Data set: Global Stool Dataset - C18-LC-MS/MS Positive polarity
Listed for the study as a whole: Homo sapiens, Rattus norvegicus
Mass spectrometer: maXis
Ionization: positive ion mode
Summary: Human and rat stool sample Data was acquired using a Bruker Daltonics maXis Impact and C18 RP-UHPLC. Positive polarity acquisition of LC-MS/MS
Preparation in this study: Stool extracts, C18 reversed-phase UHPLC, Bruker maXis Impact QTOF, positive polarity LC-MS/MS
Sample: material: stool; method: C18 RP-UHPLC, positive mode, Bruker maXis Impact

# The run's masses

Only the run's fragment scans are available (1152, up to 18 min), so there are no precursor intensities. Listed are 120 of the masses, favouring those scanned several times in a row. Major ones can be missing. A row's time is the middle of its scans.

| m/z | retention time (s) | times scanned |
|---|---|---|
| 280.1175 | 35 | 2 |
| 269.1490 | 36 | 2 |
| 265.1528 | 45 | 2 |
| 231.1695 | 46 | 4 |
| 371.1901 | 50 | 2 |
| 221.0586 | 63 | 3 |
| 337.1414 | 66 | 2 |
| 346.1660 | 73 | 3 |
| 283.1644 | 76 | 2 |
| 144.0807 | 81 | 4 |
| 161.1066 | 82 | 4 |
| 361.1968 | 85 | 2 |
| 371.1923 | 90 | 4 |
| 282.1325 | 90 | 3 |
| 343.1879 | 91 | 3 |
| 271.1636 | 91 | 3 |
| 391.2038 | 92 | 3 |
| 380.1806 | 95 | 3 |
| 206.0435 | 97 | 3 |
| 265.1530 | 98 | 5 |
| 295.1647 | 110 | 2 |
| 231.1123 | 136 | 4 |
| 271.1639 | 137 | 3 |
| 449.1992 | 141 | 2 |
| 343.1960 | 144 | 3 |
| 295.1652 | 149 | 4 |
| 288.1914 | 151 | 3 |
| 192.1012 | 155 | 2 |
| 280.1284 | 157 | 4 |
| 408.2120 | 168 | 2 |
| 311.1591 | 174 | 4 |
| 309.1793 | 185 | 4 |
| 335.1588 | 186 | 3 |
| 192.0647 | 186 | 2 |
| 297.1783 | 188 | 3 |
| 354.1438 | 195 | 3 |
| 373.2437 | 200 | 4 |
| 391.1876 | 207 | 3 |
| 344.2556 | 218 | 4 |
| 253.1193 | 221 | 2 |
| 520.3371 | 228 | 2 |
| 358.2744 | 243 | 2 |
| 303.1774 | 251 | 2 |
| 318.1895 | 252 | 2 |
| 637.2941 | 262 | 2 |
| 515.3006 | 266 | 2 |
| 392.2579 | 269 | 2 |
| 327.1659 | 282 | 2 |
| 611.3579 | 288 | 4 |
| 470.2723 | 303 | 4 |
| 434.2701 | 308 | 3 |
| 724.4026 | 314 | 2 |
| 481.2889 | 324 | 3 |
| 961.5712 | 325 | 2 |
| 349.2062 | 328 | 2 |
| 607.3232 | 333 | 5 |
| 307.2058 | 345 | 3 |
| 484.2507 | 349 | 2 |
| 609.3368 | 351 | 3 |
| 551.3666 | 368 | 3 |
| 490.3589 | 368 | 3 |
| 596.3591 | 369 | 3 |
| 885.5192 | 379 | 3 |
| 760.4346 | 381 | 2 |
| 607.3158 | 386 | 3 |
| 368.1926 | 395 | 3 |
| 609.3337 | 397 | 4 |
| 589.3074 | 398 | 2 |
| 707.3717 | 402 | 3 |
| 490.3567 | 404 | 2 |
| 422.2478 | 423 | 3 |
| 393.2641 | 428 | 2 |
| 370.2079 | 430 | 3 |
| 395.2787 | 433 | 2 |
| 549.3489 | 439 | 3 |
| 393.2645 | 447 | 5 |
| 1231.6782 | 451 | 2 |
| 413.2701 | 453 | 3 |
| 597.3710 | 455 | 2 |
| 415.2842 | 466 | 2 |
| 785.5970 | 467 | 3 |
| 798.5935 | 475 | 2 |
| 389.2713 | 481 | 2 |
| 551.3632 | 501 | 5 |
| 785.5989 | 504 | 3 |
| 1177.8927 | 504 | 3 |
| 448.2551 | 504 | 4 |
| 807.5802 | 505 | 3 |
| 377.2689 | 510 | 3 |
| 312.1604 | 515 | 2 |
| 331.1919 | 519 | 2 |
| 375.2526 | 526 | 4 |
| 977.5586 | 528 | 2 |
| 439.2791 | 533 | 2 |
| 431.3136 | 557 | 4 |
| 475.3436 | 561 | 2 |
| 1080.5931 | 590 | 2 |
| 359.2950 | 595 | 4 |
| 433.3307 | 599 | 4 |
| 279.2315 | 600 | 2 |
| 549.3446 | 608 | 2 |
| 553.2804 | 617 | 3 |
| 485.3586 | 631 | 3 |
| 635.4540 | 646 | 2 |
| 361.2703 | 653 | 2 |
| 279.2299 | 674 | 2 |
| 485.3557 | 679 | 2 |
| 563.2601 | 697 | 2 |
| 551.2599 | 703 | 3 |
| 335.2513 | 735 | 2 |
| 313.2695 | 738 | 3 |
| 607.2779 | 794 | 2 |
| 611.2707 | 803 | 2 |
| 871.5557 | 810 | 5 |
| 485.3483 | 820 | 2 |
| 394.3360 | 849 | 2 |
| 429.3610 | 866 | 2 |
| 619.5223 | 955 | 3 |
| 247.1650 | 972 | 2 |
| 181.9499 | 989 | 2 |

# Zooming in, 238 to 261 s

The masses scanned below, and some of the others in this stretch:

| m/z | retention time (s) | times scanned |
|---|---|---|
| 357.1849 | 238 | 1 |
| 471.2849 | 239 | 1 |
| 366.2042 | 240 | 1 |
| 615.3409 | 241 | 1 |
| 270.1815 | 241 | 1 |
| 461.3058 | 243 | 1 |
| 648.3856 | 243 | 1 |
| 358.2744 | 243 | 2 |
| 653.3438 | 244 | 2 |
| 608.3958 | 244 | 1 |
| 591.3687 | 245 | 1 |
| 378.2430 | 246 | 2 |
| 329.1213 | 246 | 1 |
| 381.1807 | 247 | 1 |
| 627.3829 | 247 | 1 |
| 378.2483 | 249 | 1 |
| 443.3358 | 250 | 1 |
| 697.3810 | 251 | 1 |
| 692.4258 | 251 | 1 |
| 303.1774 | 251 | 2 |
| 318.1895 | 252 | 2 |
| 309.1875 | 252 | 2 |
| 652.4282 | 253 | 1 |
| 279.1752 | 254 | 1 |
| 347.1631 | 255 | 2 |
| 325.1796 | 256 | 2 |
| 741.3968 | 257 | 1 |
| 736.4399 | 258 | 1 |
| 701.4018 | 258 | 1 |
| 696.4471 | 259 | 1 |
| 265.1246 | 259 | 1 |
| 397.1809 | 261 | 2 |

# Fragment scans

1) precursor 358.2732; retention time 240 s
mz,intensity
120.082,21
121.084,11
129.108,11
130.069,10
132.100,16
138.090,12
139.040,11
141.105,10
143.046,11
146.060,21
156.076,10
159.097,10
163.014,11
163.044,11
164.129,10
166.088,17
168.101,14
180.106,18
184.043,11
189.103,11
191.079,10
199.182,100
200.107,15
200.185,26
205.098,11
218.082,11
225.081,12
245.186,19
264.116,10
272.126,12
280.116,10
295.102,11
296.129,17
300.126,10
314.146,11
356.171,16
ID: The ion is C18H36N3O4+. A better scan would help confirm this.

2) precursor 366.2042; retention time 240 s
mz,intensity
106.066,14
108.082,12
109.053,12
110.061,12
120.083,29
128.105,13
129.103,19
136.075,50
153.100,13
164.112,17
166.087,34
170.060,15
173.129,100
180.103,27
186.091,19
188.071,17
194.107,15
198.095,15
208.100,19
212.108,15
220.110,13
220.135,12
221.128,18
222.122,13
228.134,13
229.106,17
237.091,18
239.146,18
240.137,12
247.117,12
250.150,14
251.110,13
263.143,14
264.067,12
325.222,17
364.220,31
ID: Ion C18H28N3O5+, likely [M+H]+ of C18H27N3O5; structure open. Estimated probability 0.92. Likely class: Polypeptides. A better scan would help confirm this.
Candidates for C18H27N3O5 [M+H]+, with the chance of each: Ser-Phe-Leu, CC(C)CC(NC(=O)C(Cc1ccccc1)NC(=O)C(N)CO)C(=O)O, p=0.20; Ser-Phe-Ile, CCC(C)C(NC(=O)C(Cc1ccccc1)NC(=O)C(N)CO)C(=O)O, p=0.14; none of these, p=0.66
Assigned peaks: 106.066 C7H8N+; 108.082 C7H10N+; 110.061 C6H8NO+; 120.083 C8H10N+; 129.103 C6H13N2O+; 136.075 C8H10NO+; 166.087 C9H12NO2+; 170.060 C11H8NO+; 173.129 C8H17N2O2+ (loss of C10H11NO3); 180.103 C10H14NO2+ (loss of C8H14N2O3); 186.091 C12H12NO+ (loss of C6H16N2O4); 188.071 C11H10NO2+ (loss of C7H18N2O3); 220.135 C13H18NO2+ (loss of C5H10N2O3); 221.128 C12H17N2O2+ (loss of C6H11NO3); 228.134 C10H18N3O3+ (loss of C8H10O2); 237.091 C16H13O2+; 251.110 C17H15O2+

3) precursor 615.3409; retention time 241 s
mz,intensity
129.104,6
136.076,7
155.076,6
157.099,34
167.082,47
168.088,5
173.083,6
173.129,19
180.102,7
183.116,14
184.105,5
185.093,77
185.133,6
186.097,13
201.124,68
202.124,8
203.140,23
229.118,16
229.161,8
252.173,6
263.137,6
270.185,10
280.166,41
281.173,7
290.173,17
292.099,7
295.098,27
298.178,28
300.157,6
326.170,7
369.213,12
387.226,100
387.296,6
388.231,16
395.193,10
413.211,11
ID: Ion C27H47N6O10+, likely [M+H]+ of C27H46N6O10; structure open. Estimated probability 0.71.
Assigned peaks: 129.104 C6H13N2O+; 136.076 C8H10NO+; 157.099 C7H13N2O2+; 167.082 C8H11N2O2+; 173.129 C8H17N2O2+; 180.102 C10H14NO2+; 183.116 C14H15+; 185.093 C8H13N2O3+; 185.133 C14H17+; 201.124 C9H17N2O3+; 202.124 C13H16NO+; 203.140 C9H19N2O3+; 229.161 C16H21O+; 263.137 C9H19N4O5+; 270.185 C18H24NO+; 280.166 C14H22N3O3+; 290.173 C12H24N3O5+; 298.178 C14H24N3O4+; 300.157 C13H22N3O5+; 387.296 C19H39N4O4+; 413.211 C16H33N2O10+

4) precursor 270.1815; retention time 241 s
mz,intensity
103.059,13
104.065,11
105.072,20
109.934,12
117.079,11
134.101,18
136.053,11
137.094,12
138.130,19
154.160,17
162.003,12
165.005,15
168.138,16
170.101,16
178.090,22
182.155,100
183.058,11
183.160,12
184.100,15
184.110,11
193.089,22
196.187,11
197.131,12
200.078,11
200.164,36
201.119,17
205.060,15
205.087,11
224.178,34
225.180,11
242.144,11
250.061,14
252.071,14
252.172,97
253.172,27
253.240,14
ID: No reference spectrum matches. Formula candidates: C13H24N3O3+, score 0.73. Top candidate: [M+H]+ of C13H23N3O3. Assuming C13H24N3O3+: assigned product ions: 252.172 C13H22N3O2+, 224.178 C12H22N3O+, 200.164 C11H22NO2+, 182.155 C11H20NO+, 168.138 C10H18NO+, 154.160 C10H20N+. Losses from the precursor: H2O to 252.172.

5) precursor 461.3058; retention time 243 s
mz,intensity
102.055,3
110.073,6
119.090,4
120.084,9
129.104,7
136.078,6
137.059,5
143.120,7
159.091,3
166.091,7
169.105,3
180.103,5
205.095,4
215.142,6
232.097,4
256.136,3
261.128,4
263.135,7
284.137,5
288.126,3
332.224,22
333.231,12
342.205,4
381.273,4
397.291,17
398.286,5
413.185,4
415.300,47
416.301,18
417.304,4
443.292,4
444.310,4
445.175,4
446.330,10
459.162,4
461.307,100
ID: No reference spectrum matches. No formula scored well. Losses from the precursor: CH2O2 to 415.300, CH2O2 + H2O to 397.291. Fragments with one fitting formula: 129.104 C6H13N2O+, 102.055 C4H8NO2+.

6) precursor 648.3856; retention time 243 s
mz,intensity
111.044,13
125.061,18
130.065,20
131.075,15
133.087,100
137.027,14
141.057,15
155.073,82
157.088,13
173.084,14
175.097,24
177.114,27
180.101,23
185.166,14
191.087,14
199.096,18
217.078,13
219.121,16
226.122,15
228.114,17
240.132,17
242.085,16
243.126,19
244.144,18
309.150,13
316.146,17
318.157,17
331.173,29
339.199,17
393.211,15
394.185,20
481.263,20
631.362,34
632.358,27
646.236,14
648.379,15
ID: Tentative composition C28H58NO15+. A better scan would help confirm this. Estimated probability 0.76.
Assigned peaks: 111.044 C6H7O2+; 125.061 C7H9O2+; 133.087 C6H13O3+; 175.097 C8H15O4+; 177.114 C8H17O4+; 191.087 C15H11+; 199.096 C10H15O4+; 219.121 C10H19O5+; 226.122 C15H16NO+; 309.150 C20H21O3+; 318.157 C14H24NO7+; 648.379 C28H58NO15+ (precursor)

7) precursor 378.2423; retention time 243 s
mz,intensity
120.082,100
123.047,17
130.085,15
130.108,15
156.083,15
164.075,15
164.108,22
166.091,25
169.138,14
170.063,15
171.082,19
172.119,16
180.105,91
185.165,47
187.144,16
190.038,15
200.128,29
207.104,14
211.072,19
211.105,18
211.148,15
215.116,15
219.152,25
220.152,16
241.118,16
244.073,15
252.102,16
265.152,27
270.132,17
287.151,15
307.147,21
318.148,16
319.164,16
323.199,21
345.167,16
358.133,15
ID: The ion is C20H32N3O4+. A better scan would help confirm this.

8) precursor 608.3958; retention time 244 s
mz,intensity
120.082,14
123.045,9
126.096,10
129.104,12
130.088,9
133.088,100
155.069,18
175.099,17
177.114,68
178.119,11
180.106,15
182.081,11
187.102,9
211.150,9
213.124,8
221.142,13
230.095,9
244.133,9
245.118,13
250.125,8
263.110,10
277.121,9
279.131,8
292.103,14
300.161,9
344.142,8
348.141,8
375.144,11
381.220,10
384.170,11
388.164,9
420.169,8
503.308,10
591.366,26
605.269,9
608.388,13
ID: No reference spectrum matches. No formula scored well. Losses from the precursor: NH3 to 591.366. Fragments with one fitting formula: 130.088 C6H12NO2+.

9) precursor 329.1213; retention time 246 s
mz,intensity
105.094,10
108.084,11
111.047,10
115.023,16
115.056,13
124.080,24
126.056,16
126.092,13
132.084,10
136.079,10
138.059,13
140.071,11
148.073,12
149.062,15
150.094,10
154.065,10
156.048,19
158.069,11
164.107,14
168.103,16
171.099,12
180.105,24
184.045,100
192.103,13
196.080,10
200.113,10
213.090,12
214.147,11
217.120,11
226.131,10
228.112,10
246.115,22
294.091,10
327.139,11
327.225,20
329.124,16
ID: Tentative composition C14H21N2O5S+. A better scan would help confirm this. Estimated probability 0.64.
Assigned peaks: 115.023 C5H7OS+; 115.056 C9H7+; 126.056 C6H8NO2+; 126.092 C7H12NO+; 132.084 C6H14NS+ (loss of C8H7NO5); 136.079 C5H14NOS+ (loss of C9H7NO4); 138.059 C4H12NO2S+ (loss of C10H9NO3); 140.071 C7H10NO2+ (loss of C7H11NO3S); 149.062 C9H9O2+ (loss of C5H12N2O3S); 154.065 C11H8N+; 156.048 C7H10NOS+ (loss of C7H11NO4); 164.107 C10H14NO+ (loss of C4H7NO4S); 168.103 C9H14NO2+ (loss of C5H7NO3S); 192.103 C11H14NO2+ (loss of C3H7NO3S); 196.080 C10H14NOS+ (loss of C4H7NO4); 213.090 C6H17N2O4S+ (loss of C8H4O); 217.120 C9H17N2O4+ (loss of C5H4OS)

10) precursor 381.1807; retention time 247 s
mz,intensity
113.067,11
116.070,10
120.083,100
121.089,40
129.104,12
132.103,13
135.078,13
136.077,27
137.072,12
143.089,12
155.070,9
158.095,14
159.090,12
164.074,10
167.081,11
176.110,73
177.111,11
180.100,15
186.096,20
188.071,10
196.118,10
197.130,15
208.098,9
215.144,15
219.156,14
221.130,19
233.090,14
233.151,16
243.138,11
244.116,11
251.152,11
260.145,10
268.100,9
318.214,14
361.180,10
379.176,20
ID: Tentative composition C22H25N2O4+. A better scan would help confirm this. Much of the strong signal is not assigned to this ion.

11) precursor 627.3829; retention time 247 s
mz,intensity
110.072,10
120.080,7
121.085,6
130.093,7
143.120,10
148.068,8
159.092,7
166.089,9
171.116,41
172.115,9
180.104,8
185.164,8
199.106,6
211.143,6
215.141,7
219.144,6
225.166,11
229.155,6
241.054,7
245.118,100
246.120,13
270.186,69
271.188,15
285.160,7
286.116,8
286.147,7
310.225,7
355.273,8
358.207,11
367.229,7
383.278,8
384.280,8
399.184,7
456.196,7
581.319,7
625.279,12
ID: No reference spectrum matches. No formula scored well. Fragments with one fitting formula: 143.120 C7H15N2O+, 121.085 C5H13O3+.

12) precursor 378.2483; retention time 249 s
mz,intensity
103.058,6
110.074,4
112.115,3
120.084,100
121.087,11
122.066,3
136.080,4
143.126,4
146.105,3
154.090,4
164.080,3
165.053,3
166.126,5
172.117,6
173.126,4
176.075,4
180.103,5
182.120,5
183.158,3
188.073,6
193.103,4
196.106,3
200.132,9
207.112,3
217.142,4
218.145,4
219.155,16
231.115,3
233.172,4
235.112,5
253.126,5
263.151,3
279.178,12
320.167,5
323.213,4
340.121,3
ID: Tentative composition C22H36NO2S+. A better scan would help confirm this. Estimated probability 0.71.
Candidates for C22H35NO2S [M+H]+, with the chance of each: 3-phenyl-2-(tridecanethioylamino)propanoic acid, CCCCCCCCCCCCC(=S)NC(Cc1ccccc1)C(=O)O, p=0.24; none of these, p=0.76
Assigned peaks: 103.058 C5H11S+; 120.084 C5H14NS+; 136.080 C5H14NOS+; 172.117 C9H18NS+; 176.075 C7H14NO2S+; 180.103 C10H14NO2+ (loss of C12H22S); 188.073 C8H14NO2S+ (loss of C14H22); 253.126 C14H21O2S+ (loss of C8H15N); 279.178 C17H27OS+ (loss of C5H9NO); 320.167 C18H26NO2S+ (loss of C4H10)

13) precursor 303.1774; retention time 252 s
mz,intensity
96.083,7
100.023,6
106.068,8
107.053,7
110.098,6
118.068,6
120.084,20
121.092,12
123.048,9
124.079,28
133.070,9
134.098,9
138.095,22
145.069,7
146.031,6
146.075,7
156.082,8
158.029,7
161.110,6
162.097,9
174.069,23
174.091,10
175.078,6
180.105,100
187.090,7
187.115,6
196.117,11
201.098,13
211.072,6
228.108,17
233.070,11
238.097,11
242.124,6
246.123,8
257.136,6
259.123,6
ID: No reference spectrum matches. No formula scored well. Fragments with one fitting formula: 110.098 C7H12N+.

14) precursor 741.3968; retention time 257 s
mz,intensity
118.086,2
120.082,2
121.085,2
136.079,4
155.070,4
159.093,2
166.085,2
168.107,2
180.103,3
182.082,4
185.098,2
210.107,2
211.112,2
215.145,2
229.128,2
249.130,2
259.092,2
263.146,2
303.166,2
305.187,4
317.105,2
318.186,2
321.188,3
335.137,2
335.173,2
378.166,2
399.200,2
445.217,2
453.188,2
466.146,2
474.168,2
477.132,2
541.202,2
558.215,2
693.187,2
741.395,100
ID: [M+H]+ of C36H52N8O9; a weak lead is CCC(C)C(NC(=O)C1CCCN1C(=O)CNC(=O)C1CCCN1C(=O)C(N)Cc1ccccc1)C(=O)N1CCCC1C(=O)NC(CC(N)=O)C(=O)O or something close to it. Estimated probability 0.62. Likely class: Polypeptides. A better scan would help confirm this.
Assigned peaks: 118.086 C5H12NO2+; 120.082 C8H10N+; 121.085 C5H13O3+; 155.070 C8H11O3+; 159.093 C10H11N2+; 180.103 C10H14NO2+; 182.082 C9H12NO3+; 185.098 C13H13O+; 211.112 C15H15O+; 215.145 C15H19O+; 305.187 C17H25N2O3+; 318.186 C22H24NO+; 466.146 C21H20N7O6+; 541.202 C25H29N6O8+; 741.395 C36H53N8O9+ (precursor)

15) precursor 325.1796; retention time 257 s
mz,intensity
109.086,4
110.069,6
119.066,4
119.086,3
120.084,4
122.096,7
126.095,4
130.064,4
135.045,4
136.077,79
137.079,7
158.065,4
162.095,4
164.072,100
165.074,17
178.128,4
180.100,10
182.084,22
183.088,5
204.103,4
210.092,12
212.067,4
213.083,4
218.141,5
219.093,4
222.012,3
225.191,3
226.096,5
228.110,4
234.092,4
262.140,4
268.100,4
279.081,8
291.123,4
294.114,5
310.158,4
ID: Tentative composition C16H25N2O5+. The call may need more than this one scan. Estimated probability 0.59.
Assigned peaks: 122.096 C8H12N+; 130.064 C9H8N+ (loss of C7H17NO5); 135.045 C8H7O2+ (loss of C8H18N2O3); 136.077 C8H10NO+ (loss of C8H15NO4); 164.072 C9H10NO2+ (loss of C7H15NO3); 210.092 C14H12NO+; 218.141 C10H20NO4+ (loss of C6H5NO)

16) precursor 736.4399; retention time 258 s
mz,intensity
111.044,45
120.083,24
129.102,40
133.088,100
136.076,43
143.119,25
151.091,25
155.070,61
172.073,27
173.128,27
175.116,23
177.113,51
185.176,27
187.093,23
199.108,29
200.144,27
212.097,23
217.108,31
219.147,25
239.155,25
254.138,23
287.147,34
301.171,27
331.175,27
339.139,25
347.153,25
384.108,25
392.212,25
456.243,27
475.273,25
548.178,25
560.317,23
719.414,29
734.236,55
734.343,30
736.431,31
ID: Tentative composition C32H66NO17+. A better scan would help confirm this. Estimated probability 0.88.
Assigned peaks: 111.044 C6H7O2+; 155.070 C8H11O3+; 177.113 C8H17O4+; 200.144 C14H18N+; 217.108 C10H17O5+; 254.138 C13H20NO4+; 287.147 C21H19O+; 331.175 C16H27O7+; 339.139 C24H19O2+; 456.243 C19H38NO11+; 475.273 C20H43O12+; 719.414 C32H63O17+ (loss of NH3); 736.431 C32H66NO17+ (precursor)

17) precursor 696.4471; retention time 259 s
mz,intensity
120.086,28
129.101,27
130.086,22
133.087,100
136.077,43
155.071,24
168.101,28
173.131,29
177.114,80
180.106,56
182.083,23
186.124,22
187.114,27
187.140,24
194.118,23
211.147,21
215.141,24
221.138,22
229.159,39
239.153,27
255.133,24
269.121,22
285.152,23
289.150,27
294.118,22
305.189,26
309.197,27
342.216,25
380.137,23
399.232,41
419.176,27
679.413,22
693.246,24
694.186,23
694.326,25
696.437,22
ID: Tentative composition C30H66NO16+. A better scan would help confirm this. Estimated probability 0.85.
Assigned peaks: 133.087 C6H13O3+; 155.071 C8H11O3+; 168.101 C9H14NO2+; 177.114 C8H17O4+; 182.083 C9H12NO3+; 194.118 C11H16NO2+; 211.147 C16H19+; 221.138 C10H21O5+; 229.159 C16H21O+; 294.118 C11H20NO8+; 305.189 C22H25O+; 342.216 C14H32NO8+; 679.413 C30H63O16+ (loss of NH3); 696.437 C30H66NO16+ (precursor)

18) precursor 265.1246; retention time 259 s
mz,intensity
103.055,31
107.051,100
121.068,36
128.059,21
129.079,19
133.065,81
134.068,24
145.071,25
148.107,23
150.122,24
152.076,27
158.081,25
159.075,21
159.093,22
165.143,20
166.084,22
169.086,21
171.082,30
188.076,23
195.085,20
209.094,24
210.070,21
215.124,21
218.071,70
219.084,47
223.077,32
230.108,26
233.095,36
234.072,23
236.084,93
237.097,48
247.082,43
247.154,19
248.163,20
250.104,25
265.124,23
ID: Tentative composition C18H17O2+. Much of the strong signal is not assigned to this ion.

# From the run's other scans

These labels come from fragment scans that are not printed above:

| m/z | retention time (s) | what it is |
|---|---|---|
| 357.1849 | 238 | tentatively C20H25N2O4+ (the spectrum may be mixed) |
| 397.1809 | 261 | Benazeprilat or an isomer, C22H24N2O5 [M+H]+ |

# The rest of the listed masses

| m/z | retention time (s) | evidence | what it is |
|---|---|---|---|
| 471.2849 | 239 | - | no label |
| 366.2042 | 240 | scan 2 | probably C18H27N3O5 [M+H]+ |
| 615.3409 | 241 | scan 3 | probably C27H46N6O10 [M+H]+ |
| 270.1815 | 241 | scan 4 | no label |
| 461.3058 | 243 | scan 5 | no label |
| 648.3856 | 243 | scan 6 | tentatively C28H58NO15+ |
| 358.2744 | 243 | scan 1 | probably C18H36N3O4+ |
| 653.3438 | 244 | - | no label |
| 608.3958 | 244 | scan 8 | no label |
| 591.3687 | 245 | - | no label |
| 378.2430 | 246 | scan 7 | probably C20H32N3O4+ |
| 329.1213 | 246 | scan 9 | tentatively C14H21N2O5S+ |
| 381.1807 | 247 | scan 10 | tentatively C22H25N2O4+ (the spectrum may be mixed) |
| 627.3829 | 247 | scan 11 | no label |
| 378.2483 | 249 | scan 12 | tentatively C22H36NO2S+ |
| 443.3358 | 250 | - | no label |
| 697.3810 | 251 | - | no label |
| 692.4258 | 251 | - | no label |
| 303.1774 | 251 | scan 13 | no label |
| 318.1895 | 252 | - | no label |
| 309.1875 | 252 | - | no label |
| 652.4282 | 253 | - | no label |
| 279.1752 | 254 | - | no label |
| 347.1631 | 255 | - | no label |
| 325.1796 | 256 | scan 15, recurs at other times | tentatively C16H25N2O5+ (perhaps background, or a peak's tail) |
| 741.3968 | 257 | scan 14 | tentatively CCC(C)C(NC(=O)C1CCCN1C(=O)CNC(=O)C1CCCN1C(=O)C(N)Cc1ccccc1)C(=O)N1CCCC1C(=O)NC(CC(N)=O)C(=O)O or an isomer, C36H52N8O9 [M+H]+ |
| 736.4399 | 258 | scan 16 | tentatively C32H66NO17+ |
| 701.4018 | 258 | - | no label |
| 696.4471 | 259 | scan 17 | tentatively C30H66NO16+ |
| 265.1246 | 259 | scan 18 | tentatively C18H17O2+ (the spectrum may be mixed) |